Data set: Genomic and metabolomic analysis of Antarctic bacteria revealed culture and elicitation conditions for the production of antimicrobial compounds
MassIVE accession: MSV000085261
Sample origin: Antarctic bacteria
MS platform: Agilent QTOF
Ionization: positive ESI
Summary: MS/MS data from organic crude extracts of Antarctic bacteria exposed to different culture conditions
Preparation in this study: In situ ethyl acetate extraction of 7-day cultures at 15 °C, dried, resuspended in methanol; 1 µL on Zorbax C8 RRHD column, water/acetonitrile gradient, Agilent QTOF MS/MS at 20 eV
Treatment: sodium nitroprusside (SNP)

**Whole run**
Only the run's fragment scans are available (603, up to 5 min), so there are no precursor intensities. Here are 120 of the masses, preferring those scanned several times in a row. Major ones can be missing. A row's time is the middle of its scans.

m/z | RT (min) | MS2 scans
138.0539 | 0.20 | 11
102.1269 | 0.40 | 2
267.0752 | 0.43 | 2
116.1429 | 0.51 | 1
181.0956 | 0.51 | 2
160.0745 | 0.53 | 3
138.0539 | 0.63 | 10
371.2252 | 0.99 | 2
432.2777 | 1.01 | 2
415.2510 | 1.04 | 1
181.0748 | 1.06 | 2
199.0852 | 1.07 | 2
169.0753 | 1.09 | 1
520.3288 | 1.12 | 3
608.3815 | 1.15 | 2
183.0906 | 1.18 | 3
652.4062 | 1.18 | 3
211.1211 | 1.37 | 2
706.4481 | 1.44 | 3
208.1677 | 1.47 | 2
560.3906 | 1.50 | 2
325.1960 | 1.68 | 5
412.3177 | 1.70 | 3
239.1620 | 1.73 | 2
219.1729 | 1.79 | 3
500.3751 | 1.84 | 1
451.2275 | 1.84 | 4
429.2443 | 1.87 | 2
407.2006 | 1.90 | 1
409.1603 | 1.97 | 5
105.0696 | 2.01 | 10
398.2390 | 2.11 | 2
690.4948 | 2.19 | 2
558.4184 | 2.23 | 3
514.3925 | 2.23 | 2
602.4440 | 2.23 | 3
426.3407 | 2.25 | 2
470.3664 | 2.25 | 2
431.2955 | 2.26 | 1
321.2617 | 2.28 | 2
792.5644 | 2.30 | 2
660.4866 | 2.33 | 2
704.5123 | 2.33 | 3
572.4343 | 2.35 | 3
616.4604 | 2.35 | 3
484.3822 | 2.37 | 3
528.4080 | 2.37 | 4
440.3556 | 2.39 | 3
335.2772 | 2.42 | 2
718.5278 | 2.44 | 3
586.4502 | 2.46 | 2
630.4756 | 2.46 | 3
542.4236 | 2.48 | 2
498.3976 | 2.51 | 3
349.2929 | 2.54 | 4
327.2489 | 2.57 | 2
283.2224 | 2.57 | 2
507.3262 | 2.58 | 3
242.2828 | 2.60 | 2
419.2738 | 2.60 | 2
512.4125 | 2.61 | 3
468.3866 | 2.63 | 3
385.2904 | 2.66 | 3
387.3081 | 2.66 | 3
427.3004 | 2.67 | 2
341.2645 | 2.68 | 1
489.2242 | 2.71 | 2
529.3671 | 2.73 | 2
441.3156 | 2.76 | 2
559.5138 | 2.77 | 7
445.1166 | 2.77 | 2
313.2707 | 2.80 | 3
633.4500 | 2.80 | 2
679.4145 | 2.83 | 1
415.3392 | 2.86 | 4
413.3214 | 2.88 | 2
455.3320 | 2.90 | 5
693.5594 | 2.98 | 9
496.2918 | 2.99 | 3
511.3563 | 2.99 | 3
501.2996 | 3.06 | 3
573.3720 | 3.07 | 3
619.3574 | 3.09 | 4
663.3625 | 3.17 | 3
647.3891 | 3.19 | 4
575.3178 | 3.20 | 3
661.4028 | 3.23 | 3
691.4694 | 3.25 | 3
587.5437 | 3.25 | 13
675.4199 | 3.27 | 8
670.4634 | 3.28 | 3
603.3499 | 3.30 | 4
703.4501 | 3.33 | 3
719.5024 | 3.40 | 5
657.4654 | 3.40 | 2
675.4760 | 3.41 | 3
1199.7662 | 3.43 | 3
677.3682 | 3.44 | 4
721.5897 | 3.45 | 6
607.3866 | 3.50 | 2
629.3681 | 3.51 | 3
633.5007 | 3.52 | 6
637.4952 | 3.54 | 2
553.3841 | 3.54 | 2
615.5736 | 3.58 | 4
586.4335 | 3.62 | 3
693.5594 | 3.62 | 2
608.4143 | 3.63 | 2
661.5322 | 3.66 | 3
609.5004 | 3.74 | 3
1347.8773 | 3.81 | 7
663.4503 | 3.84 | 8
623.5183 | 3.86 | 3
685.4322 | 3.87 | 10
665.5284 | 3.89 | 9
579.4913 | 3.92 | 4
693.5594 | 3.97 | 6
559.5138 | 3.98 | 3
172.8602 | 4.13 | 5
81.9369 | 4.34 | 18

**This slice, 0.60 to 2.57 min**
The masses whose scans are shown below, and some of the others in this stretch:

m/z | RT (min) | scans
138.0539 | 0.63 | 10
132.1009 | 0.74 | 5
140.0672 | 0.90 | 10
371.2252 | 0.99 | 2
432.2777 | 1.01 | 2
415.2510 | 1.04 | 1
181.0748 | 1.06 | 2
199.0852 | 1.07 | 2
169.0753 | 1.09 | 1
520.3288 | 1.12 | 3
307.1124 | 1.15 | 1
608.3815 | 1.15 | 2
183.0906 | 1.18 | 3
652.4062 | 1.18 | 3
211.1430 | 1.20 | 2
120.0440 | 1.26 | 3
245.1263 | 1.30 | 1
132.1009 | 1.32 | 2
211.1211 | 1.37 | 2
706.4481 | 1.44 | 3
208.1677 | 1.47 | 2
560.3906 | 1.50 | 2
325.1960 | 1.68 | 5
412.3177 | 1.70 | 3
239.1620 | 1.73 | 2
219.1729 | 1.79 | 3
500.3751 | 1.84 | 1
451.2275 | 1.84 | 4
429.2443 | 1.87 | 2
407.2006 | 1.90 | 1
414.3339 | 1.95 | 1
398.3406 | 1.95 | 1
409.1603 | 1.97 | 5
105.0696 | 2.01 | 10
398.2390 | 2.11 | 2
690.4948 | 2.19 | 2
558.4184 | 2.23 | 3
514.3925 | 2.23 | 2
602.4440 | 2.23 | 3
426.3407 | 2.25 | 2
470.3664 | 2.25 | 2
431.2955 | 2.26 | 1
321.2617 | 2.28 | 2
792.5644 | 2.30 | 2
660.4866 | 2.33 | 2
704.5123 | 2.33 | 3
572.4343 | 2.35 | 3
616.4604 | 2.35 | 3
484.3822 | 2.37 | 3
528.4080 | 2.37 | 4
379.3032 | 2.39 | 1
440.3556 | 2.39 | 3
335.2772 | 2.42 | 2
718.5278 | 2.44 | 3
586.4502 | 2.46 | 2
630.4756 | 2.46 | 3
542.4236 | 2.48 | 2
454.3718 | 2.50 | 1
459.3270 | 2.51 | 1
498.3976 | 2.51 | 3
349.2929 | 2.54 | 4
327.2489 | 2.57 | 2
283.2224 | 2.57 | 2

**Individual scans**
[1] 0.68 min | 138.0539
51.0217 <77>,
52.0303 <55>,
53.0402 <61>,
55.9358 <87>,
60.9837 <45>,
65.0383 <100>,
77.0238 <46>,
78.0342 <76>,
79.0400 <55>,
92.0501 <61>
Best ion formula, uncertain: C7H8NO2+. Much of the strong signal is not assigned to this ion.

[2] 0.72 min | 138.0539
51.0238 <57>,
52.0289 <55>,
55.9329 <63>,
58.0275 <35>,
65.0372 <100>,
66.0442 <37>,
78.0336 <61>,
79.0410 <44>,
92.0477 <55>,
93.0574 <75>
[M]+ of C7H8NO2; best candidate, uncertain: Trigonelline, C[n+]1cccc(C(=O)[O-])c1. (p = 0.57). Likely class: Pyridines and derivatives.
Possible structures (probability):
  Trigonelline, C[n+]1cccc(C(=O)[O-])c1 as [M]+ 0.57
  Homarine, C[n+]1ccccc1C(=O)[O-] as [M+H]+ 0.08
  not listed 0.35
Peaks:
  m/z 51.0238 C4H3+ (C3H5NO2 lost)
  m/z 58.0275 C2H4NO+ (C5H4O lost)
  m/z 65.0372 C5H5+ (C2H3NO2 lost)
  m/z 78.0336 C5H4N+ (C2H4O2 lost)
  m/z 92.0477 C6H6N+ (CH2O2 lost)

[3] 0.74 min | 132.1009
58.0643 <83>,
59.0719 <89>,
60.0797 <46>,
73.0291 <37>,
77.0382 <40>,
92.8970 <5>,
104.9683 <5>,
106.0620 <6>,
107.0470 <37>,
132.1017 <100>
Ion C6H14NO2+, likely [M+H]+ of C6H13NO2; structure open. (p = 0.90).
Possible structures for C6H13NO2 [M+H]+ (probability):
  Beta-alanine betaine, C[N+](C)(C)CCC(=O)[O-] 0.56
  not listed 0.44
Peaks:
  m/z 58.0643 C3H8N+ (C3H6O2 lost)
  m/z 60.0797 C3H10N+ (C3H4O2 lost)
  m/z 73.0291 C3H5O2+ (C3H9N lost)
  m/z 132.1017 precursor

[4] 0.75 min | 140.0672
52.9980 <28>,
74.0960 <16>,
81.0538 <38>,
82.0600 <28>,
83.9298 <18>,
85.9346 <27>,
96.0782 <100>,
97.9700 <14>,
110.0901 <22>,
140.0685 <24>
Ion C5H11NNaO2+, likely [M+Na]+ of C5H11NO2; structure open. This scan alone may not settle the call. (p = 0.80).
Peaks:
  m/z 52.9980 CH2NaO+ (C4H9NO lost)
  m/z 96.0782 C4H11NNa+ (CO2 lost)
  m/z 140.0685 precursor

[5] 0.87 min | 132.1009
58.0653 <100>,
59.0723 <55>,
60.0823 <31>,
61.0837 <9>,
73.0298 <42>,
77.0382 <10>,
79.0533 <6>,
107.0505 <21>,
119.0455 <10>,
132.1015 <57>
Composition C6H14NO2+; not identified further. This scan alone may not settle the call. (p = 0.98).
Peaks:
  m/z 58.0653 C3H8N+ (C3H6O2 lost)
  m/z 73.0298 C3H5O2+ (C3H9N lost)
  m/z 79.0533 C6H7+ (2 H2O + NH3 lost)
  m/z 132.1015 precursor

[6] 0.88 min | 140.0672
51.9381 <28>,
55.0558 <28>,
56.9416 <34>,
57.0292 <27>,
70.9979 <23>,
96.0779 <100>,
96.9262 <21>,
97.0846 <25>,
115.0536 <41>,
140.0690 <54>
Best ion formula, uncertain: C5H11NNaO2+. This scan alone may not settle the call. Much of the strong signal is not assigned to this ion.

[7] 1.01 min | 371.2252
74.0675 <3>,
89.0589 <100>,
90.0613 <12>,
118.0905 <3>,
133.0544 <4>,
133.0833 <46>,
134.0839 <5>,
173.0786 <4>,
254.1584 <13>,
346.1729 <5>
Likely Octaethylene glycol, OCCOCCOCCOCCOCCOCCOCCOCCO (C16H34O9, [M+H]+). This scan alone may not settle the call. (p = 0.83).
Possible structures for C16H34O9 [M+H]+ (probability):
  Octaethylene glycol, OCCOCCOCCOCCOCCOCCOCCOCCO 0.83
  not listed 0.17
Peaks:
  m/z 89.0589 C4H9O2+ (*CCOCCO)

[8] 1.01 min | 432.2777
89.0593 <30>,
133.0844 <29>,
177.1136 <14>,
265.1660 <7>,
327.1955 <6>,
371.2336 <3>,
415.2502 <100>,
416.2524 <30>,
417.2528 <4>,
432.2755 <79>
Likely Nonaethylene glycol, OCCOCCOCCOCCOCCOCCOCCOCCOCCO (C18H38O10, [M+NH4]+). (p = 0.87).
Possible structures for C18H38O10 [M+NH4]+ (probability):
  Nonaethylene glycol, OCCOCCOCCOCCOCCOCCOCCOCCOCCO 0.87
  not listed 0.13
Peaks:
  m/z 89.0593 C4H9O2+ (*CCOCCO)
  m/z 133.0844 C6H13O3+ (*CCOCCOCCO)
  m/z 415.2502 C18H39O10+ (NH3 lost)
  m/z 432.2755 precursor

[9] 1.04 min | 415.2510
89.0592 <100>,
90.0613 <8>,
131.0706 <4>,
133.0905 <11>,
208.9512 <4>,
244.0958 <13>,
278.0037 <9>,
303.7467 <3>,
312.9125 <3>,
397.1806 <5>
Comes out with scan 8, and the two masses fit one molecule, C18H38O10, as [M+NH4]+ there and [M+H]+ here. Likely Nonaethylene glycol, OCCOCCOCCOCCOCCOCCOCCOCCOCCO (C18H38O10, [M+H]+). (p = 0.81).
Possible structures for C18H38O10 [M+H]+ (probability):
  Nonaethylene glycol, OCCOCCOCCOCCOCCOCCOCCOCCOCCO 0.81
  not listed 0.19
Peaks:
  m/z 89.0592 C4H9O2+ (*CCOCCO)
  m/z 131.0706 C6H11O3+

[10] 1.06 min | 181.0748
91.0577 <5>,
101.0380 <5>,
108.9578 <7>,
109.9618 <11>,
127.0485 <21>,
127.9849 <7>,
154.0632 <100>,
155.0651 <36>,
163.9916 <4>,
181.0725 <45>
Ion C12H9N2+, likely [M+H]+ of C12H8N2; structure open. This scan alone may not settle the call. (p = 0.86).
Possible structures for C12H8N2 [M+H]+ (probability):
  1,10-Phenanthroline, c1cnc2c(c1)ccc1cccnc12 0.27
  1,7-phenanthroline, c1cnc2c(c1)ccc1ncccc12 0.09
  pyrido[2,3-g]quinoline, c1cnc2cc3cccnc3cc2c1 0.05
  not listed 0.59
Peaks:
  m/z 101.0380 C8H5+ (C4H4N2 lost)
  m/z 154.0632 C11H8N+ (HCN lost)

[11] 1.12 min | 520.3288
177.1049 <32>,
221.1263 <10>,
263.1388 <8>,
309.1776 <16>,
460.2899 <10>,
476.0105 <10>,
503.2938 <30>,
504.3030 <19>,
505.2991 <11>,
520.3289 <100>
Composition C22H50NO12+; not identified further. This scan alone may not settle the call.

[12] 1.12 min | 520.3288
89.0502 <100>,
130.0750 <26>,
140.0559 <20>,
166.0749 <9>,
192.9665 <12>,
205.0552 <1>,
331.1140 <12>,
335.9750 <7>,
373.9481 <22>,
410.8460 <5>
Best ion formula, uncertain: C22H50NO12+. This scan alone may not settle the call. Much of the strong signal is not assigned to this ion.

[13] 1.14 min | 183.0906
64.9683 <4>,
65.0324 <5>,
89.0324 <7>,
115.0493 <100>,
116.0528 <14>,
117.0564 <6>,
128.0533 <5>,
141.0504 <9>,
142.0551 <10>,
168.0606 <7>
Composition C12H11N2+; not identified further. This scan alone may not settle the call. Much of the strong signal is not assigned to this ion.

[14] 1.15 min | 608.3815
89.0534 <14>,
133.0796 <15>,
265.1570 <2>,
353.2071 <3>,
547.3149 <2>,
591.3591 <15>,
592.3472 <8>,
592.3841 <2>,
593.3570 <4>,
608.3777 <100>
Composition C26H58NO14+; not identified further. This scan alone may not settle the call.

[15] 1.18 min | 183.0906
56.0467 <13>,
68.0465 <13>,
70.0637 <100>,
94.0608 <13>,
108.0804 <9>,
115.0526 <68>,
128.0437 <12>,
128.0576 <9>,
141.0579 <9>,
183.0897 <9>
Composition C12H11N2+; not identified further.

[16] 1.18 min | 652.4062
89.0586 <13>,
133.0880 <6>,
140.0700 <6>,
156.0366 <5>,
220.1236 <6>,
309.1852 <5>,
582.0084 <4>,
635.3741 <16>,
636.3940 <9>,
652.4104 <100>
Composition C28H62NO15+; not identified further. This scan alone may not settle the call.

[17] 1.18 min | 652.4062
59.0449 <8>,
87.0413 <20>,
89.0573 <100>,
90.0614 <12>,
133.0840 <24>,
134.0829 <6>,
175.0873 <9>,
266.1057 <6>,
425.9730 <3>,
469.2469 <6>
Composition C28H62NO15+; not identified further. This scan alone may not settle the call. Much of the strong signal is not assigned to this ion.

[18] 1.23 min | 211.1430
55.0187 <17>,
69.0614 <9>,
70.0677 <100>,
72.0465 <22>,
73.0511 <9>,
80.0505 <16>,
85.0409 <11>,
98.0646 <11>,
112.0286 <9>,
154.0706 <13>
Composition C11H19N2O2+; not identified further. This scan alone may not settle the call. Much of the strong signal is not assigned to this ion.

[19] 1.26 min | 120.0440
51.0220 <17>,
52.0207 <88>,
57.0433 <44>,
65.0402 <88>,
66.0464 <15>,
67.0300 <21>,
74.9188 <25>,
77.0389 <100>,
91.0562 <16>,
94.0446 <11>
Composition C7H6NO+; not identified further. This scan alone may not settle the call. Much of the strong signal is not assigned to this ion.

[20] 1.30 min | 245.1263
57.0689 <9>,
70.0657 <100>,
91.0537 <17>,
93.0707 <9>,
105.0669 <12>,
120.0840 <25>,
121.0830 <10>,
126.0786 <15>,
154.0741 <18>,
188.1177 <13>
Formula C14H16N2O2, ion [M+H]+. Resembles cyclo(L-Phe-D-Pro) (O=C1NC(Cc2ccccc2)C(=O)N2CCCC12) but not peak for peak; possibly an isomer.
Peaks:
  m/z 70.0657 C4H8N+
  m/z 91.0537 C7H7+
  m/z 93.0707 C7H9+
  m/z 105.0669 C3H9N2O2+

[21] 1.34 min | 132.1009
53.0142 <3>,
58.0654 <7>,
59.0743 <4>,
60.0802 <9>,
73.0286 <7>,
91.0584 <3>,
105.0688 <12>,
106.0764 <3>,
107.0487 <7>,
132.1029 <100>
Ion C6H14NO2+, likely [M+H]+ of C6H13NO2; structure open.

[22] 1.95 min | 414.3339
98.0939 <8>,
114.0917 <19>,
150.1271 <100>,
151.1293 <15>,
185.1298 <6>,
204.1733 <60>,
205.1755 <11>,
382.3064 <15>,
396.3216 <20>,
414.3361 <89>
Ion C27H44NO2+, likely [M+H]+ of C27H43NO2; structure open. (p = 0.76).
Possible structures for C27H43NO2 [M+H]+ (probability):
  CC1CCC2C(C)C3C(CC4C5CC=C6CC(O)CCC6(C)C5CCC43C)[N+]2([O-])C1 (in silico) 0.10
  Rubijervine, CC1CCC2C(C)C3C(CC4C5CC=C6CC(O)CCC6(C)C5CC(O)C43C)N2C1 0.06
  not listed 0.84
Peaks:
  m/z 114.0917 C6H12NO+
  m/z 150.1271 C10H16N+
  m/z 204.1733 C14H22N+
  m/z 382.3064 C26H40NO+ (CH4O lost)
  m/z 396.3216 C27H42NO+ (H2O lost)
  m/z 414.3361 precursor

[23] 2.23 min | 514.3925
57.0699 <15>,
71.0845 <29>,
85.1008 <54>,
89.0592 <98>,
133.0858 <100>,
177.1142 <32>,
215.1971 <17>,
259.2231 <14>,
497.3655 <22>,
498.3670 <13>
Composition C25H56NO9+; not identified further. (p = 0.98).
Peaks:
  m/z 57.0699 C4H9+
  m/z 71.0845 C5H11+
  m/z 85.1008 C6H13+
  m/z 89.0592 C4H9O2+
  m/z 133.0858 C6H13O3+
  m/z 497.3655 C25H53O9+ (NH3 lost)
  m/z 498.3670 C24H52NO9+ (CH4 lost)

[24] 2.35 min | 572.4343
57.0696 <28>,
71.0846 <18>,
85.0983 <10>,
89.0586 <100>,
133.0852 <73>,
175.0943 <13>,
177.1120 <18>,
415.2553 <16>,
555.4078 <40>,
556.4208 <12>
Level 3: related to the [M+NH4]+ ion of Polidocanol, CCCCCCCCCCCCOCCOCCOCCOCCOCCOCCOCCOCCOCCO, with -C2H4 (-28.0313 Da). 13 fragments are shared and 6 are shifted. That gives C28H58O10 ([M+NH4]+). The link is tentative.
Peaks:
  m/z 57.0696 C4H9+
  m/z 71.0846 C5H11+
  m/z 89.0586 C4H9O2+
  m/z 133.0852 C6H13O3+
  m/z 175.0943 C8H15O4+
  m/z 177.1120 C8H17O4+
  m/z 415.2553 C18H39O10+
  m/z 555.4078 C28H59O10+ (NH3 lost)

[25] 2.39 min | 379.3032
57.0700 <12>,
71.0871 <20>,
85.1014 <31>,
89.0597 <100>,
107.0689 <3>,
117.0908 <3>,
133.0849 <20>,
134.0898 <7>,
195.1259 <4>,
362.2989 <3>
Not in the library, but it fragments like Laureth-5 (CCCCCCCCCCCCOCCOCCOCCOCCOCCO) offset by -28.0313 = -C2H4. (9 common, 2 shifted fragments) Formula C20H42O6, [M+H]+. Most simply C2H4 fewer (chain two carbons shorter), position undetermined. The scaffold is a hypothesis.
Peaks:
  m/z 57.0700 C4H9+
  m/z 85.1014 C6H13+
  m/z 89.0597 C4H9O2+
  m/z 117.0908 C6H13O2+
  m/z 133.0849 C6H13O3+

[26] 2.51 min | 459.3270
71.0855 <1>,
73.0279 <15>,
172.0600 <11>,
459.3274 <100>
Ion C23H48NaO7+, likely [M+Na]+ of C23H48O7; structure open. (p = 0.93). Likely class: Organooxygen compounds. Another ion of the same compound would help confirm this.
Peaks:
  m/z 71.0855 C5H11+
  m/z 73.0279 C3H5O2+
  m/z 459.3274 precursor

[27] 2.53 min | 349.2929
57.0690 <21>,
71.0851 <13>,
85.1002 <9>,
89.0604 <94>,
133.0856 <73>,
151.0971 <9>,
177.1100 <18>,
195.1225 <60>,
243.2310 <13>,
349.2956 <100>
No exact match. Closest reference: 3,6,9,12-Tetraoxatetracosan-1-ol, CCCCCCCCCCCCOCCOCCOCCOCCO ([M+H]+ 363.3105), shifted by -14.0157 (-CH2). 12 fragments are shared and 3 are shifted. Formula C19H40O5, [M+H]+. Likely change: one CH2 fewer (demethylated form or lower homolog). The link is tentative.
Peaks:
  m/z 57.0690 C4H9+
  m/z 71.0851 C5H11+
  m/z 85.1002 C6H13+
  m/z 151.0971 C6H15O4+
  m/z 195.1225 C8H19O5+
  m/z 243.2310 C15H31O2+
  m/z 349.2956 precursor

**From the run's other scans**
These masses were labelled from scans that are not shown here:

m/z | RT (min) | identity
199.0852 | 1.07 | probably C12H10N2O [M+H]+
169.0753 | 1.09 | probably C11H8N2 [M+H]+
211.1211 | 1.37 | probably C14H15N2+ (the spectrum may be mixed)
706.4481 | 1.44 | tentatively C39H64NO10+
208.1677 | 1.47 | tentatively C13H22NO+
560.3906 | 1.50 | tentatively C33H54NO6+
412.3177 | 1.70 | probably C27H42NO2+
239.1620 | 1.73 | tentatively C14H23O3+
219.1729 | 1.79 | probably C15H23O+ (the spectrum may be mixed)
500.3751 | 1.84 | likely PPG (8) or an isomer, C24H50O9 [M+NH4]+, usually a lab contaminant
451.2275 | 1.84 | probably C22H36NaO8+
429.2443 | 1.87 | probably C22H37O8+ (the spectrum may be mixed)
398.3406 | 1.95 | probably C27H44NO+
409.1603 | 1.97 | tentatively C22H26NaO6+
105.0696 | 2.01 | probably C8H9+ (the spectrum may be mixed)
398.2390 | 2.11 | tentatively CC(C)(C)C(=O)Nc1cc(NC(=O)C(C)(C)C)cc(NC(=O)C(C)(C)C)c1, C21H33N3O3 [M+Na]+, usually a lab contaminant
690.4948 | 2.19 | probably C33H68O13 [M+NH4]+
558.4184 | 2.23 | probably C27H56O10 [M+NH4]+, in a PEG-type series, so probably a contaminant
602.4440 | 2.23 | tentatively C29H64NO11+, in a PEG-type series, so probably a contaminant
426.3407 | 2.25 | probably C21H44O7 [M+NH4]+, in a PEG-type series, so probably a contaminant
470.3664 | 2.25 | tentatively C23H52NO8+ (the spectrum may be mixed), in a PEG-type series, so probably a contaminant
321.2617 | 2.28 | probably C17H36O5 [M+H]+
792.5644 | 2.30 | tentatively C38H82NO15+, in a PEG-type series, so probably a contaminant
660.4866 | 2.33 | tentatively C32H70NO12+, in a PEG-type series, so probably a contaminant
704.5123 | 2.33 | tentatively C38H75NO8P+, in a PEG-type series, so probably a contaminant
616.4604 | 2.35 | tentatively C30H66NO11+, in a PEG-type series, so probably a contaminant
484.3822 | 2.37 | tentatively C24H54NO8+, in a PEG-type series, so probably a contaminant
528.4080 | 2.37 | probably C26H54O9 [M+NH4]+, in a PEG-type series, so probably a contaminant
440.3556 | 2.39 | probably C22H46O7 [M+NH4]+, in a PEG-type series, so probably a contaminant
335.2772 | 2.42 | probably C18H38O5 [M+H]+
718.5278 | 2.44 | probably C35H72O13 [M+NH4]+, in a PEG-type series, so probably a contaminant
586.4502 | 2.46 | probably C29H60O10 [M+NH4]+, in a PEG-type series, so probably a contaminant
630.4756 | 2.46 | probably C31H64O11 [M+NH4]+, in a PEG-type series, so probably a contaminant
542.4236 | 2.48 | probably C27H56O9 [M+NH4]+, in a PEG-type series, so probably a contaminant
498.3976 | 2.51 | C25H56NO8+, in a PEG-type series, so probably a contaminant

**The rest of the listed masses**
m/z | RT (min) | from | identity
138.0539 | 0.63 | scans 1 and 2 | tentatively Trigonelline, C7H8NO2 [M]+
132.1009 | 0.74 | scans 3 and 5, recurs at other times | probably C6H13NO2 [M+H]+ (perhaps background, or a peak's tail)
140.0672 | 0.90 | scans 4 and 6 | probably C5H11NO2 [M+Na]+
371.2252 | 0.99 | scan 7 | likely Octaethylene glycol, C16H34O9 [M+H]+, usually a lab contaminant
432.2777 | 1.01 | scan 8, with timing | probably [M+NH4]+ of the molecule that gives 415.2510 (likely Nonaethylene glycol), usually a lab contaminant
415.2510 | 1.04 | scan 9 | likely Nonaethylene glycol, C18H38O10 [M+H]+, usually a lab contaminant
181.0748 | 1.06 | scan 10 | probably C12H8N2 [M+H]+
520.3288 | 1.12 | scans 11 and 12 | probably C22H50NO12+
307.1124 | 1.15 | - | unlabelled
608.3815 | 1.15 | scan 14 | probably C26H58NO14+
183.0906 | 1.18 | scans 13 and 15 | probably C12H11N2+ (the spectrum may be mixed)
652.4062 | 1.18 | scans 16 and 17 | probably C28H62NO15+
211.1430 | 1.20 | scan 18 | probably C11H19N2O2+ (the spectrum may be mixed)
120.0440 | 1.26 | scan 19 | probably C7H6NO+ (the spectrum may be mixed)
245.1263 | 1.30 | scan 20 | tentatively cyclo(L-Phe-D-Pro) or an isomer, C14H16N2O2 [M+H]+
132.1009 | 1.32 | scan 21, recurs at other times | probably C6H13NO2 [M+H]+ (perhaps background, or a peak's tail)
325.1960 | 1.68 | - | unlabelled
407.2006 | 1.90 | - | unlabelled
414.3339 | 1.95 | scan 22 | probably C27H43NO2 [M+H]+
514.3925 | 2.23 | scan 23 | C25H56NO9+, in a PEG-type series, so probably a contaminant
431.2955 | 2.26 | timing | probably [M+Na]+ of the molecule that gives 426.3407 (C21H44O7), in a PEG-type series, so probably a contaminant
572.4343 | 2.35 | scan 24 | probably C28H58O10 [M+NH4]+, in a PEG-type series, so probably a contaminant
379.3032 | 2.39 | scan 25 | probably C20H42O6 [M+H]+
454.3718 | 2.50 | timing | probably [M+NH4]+ of the molecule that gives 459.3270 (C23H48O7)
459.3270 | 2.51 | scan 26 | probably C23H48O7 [M+Na]+
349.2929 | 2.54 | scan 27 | probably C19H40O5 [M+H]+
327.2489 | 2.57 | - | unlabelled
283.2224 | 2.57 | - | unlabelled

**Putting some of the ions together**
- At 1.04 min, 2 masses probably come from one molecule, likely Nonaethylene glycol (C18H38O10), usually a lab contaminant: 415.2510 [M+H]+ and 432.2777 [M+NH4]+.
- At 2.25 min, 2 masses probably come from one molecule, C21H44O7, in a PEG-type series, so probably a contaminant: 426.3407 [M+NH4]+ and 431.2955 [M+Na]+.
- At 2.51 min, 2 masses probably come from one molecule, C23H48O7: 459.3270 [M+Na]+ and 454.3718 [M+NH4]+.